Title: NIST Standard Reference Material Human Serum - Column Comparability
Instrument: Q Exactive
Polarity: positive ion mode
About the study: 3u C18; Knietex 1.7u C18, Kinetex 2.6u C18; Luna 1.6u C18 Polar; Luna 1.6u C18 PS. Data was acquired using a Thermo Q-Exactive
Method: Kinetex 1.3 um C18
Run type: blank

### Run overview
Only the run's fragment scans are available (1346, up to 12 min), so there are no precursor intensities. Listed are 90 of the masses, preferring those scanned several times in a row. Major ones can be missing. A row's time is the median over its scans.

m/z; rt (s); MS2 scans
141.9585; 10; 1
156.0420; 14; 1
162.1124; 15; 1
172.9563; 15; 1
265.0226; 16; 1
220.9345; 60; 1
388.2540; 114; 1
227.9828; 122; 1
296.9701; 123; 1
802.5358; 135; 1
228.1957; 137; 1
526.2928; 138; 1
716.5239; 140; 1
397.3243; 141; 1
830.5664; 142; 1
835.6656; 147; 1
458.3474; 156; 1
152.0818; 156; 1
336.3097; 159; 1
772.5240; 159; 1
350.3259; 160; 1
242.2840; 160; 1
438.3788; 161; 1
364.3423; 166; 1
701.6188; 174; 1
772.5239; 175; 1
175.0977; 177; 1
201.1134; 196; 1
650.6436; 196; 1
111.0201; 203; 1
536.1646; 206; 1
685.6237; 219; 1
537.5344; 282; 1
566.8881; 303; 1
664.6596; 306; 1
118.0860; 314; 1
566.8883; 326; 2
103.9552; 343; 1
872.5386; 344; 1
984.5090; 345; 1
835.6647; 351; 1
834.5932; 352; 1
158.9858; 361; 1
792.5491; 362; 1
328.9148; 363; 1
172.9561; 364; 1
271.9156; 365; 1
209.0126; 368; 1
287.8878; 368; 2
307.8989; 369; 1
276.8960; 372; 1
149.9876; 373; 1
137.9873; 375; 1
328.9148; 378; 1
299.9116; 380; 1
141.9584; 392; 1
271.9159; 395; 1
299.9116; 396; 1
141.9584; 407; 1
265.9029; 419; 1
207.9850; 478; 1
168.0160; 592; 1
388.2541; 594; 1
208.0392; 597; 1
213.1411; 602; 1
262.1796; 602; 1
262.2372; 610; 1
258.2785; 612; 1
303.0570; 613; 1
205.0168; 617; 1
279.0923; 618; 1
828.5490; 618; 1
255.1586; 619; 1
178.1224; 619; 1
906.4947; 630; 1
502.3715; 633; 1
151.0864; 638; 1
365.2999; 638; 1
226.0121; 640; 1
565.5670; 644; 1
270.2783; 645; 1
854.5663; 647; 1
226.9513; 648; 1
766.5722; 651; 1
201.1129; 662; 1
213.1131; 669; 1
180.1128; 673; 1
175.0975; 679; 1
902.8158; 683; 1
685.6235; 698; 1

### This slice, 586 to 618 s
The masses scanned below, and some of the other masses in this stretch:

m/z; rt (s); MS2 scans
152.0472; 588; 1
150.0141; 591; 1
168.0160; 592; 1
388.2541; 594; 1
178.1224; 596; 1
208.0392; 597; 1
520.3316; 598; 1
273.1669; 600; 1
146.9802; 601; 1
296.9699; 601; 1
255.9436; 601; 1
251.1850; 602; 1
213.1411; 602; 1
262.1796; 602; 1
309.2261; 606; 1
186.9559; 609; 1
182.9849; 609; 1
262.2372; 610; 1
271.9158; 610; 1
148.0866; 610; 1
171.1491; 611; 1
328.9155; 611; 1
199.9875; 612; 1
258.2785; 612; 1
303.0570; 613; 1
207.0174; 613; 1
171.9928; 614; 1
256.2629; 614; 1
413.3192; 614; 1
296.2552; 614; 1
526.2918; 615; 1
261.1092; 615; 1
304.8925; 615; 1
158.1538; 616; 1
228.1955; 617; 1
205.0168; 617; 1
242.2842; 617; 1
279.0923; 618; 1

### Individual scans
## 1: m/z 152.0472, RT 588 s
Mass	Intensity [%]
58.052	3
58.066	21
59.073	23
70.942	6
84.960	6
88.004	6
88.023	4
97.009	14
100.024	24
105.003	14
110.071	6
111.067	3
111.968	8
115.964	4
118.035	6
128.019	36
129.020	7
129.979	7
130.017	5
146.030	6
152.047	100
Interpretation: No formula scored well. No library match.

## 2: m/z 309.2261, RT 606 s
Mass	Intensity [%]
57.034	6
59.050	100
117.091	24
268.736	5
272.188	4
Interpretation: C15H33O6+; most likely C15H32O6 as [M+H]+. No structure assigned. Class: Organooxygen compounds.
Annotated peaks:
- 117.091: C6H13O2+
- 59.050: C3H7O+
- 57.034: C3H5O+
Candidates for C15H32O6 [M+H]+, with the chance of each:
- 0.28 PPG (5), CC(O)COC(C)COC(C)COC(C)COC(C)CO
- 0.08 CC(O)COCC(C)OC(C)COCC(C)OC(C)CO
- 0.04 CC(O)COC(C)COCC(C)OCC(C)OCC(C)O
- 0.03 OCCCOCCCOCCCOCCCOCCCO
- 0.57 none of these

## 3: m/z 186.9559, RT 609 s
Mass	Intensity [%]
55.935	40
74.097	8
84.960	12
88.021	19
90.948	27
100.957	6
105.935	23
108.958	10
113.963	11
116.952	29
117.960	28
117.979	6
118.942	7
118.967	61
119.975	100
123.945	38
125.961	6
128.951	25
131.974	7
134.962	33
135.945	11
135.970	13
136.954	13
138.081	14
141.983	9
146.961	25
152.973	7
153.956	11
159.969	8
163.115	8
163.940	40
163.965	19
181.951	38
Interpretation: Likely inorganic or metal-containing ion.

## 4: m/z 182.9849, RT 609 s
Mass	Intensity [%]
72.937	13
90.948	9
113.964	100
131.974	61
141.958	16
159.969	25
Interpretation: Likely inorganic or metal-containing ion.

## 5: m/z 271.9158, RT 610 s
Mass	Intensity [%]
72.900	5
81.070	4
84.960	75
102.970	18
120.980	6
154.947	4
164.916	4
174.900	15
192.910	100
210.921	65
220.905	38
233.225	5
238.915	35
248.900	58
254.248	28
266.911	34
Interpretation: Likely inorganic or metal-containing ion.

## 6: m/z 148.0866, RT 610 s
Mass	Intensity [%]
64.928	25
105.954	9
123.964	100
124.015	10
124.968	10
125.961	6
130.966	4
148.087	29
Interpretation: Best ion formula, uncertain: C8H10N3+. This spectrum alone may not be enough to confirm it. Much of the strong signal is not assigned to this ion.

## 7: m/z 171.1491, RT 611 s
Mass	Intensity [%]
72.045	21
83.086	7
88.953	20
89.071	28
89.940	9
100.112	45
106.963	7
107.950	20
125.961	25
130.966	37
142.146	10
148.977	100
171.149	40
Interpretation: Best ion formula, uncertain: C9H19N2O+. Much of the strong signal is not assigned to this ion.

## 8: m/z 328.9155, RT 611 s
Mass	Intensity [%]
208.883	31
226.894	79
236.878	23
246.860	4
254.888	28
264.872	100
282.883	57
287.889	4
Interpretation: Likely inorganic or metal-containing ion.

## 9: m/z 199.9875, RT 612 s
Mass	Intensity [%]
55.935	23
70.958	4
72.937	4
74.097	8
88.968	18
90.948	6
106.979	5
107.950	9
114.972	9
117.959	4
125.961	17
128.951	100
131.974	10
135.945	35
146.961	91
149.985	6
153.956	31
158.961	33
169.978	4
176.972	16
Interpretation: Likely inorganic or metal-containing ion.

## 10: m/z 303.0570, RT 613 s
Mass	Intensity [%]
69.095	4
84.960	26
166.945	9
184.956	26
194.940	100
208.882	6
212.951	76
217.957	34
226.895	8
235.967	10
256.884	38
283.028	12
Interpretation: Likely inorganic or metal-containing ion.

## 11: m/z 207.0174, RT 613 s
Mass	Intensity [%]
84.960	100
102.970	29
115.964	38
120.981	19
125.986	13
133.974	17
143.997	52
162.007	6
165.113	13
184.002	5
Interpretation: Likely inorganic or metal-containing ion.

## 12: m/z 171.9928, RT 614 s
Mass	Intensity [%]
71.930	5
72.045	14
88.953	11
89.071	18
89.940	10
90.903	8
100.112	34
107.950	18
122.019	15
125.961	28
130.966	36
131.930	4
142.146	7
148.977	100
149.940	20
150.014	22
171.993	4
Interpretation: Likely inorganic or metal-containing ion.

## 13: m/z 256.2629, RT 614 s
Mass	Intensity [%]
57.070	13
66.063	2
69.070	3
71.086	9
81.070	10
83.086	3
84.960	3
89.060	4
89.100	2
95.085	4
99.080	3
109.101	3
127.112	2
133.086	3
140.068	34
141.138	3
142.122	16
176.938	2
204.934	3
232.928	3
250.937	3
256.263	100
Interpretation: Best ion formula, uncertain: C16H34NO+.
Annotated peaks:
- 256.263: C16H34NO+ precursor
- 142.122: C8H16NO+
- 127.112: C8H15O+
- 109.101: C8H13+
- 99.080: C6H11O+
- 95.085: C7H11+
- 83.086: C6H11+
- 81.070: C6H9+
- 71.086: C5H11+
- 69.070: C5H9+
- 57.070: C4H9+

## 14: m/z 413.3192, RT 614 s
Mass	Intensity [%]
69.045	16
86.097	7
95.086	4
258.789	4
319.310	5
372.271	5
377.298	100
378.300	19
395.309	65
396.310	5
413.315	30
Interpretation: Losses from the precursor: H2O to 395.309, 2 H2O to 377.298. Formula candidates: C23H45N2O2S+ 0.41. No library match.

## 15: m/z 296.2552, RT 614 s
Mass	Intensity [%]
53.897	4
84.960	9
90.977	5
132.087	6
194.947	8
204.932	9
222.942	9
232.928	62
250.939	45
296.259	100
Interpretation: Likely inorganic or metal-containing ion.

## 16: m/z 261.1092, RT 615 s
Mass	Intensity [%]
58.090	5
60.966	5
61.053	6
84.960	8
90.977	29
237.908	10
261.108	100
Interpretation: Best ion formula, uncertain: C13H18NaO4+. This spectrum alone may not be enough to confirm it.

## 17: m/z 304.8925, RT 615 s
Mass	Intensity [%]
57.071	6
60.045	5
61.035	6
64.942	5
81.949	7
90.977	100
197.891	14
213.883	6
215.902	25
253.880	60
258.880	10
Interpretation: Likely inorganic or metal-containing ion.

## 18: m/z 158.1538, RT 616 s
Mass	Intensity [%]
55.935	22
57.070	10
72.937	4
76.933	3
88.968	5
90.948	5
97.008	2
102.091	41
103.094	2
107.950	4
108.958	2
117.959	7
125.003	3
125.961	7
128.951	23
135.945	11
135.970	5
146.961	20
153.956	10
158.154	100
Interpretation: C9H20NO+; most likely C9H19NO as [M+H]+. No structure assigned.

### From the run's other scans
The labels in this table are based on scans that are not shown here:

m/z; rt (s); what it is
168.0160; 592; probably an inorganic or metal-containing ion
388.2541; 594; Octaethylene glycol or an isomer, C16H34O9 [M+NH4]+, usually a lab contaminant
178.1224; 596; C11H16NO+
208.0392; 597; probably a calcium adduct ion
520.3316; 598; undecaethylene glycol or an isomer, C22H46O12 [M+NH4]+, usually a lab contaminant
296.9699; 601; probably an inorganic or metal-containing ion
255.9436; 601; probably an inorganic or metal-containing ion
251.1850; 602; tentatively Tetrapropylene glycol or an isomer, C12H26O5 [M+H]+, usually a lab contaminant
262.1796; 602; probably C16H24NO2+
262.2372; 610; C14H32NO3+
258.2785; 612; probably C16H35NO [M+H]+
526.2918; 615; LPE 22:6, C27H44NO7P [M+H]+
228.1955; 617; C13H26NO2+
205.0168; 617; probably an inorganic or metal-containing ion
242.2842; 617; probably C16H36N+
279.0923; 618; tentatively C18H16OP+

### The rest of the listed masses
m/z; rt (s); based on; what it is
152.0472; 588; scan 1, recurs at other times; no label (perhaps background, or a peak's tail)
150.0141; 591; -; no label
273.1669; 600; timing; probably [M+Na]+ of the molecule that gives 251.1850 (tentatively Tetrapropylene glycol or an isomer), usually a lab contaminant
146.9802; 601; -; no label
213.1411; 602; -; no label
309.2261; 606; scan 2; probably C15H32O6 [M+H]+
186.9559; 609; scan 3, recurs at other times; probably an inorganic or metal-containing ion (perhaps background, or a peak's tail)
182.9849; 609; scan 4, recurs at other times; probably an inorganic or metal-containing ion (perhaps background, or a peak's tail)
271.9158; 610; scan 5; probably an inorganic or metal-containing ion
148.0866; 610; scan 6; tentatively C8H10N3+ (the spectrum may be mixed)
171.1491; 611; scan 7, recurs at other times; tentatively C9H19N2O+ (the spectrum may be mixed) (perhaps background, or a peak's tail)
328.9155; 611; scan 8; probably an inorganic or metal-containing ion
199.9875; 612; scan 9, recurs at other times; probably an inorganic or metal-containing ion (perhaps background, or a peak's tail)
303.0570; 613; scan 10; probably an inorganic or metal-containing ion
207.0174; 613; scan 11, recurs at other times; probably an inorganic or metal-containing ion (perhaps background, or a peak's tail)
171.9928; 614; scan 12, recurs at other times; probably an inorganic or metal-containing ion (perhaps background, or a peak's tail)
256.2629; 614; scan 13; tentatively C16H34NO+
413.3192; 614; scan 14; no label
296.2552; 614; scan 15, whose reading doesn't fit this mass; no label
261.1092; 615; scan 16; tentatively C13H18NaO4+
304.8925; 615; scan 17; probably an inorganic or metal-containing ion
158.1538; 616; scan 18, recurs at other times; probably C9H19NO [M+H]+ (perhaps background, or a peak's tail)

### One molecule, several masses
- At 602 s, 2 masses probably come from one molecule, tentatively Tetrapropylene glycol or an isomer (C12H26O5), usually a lab contaminant: 251.1850 [M+H]+ and 273.1669 [M+Na]+.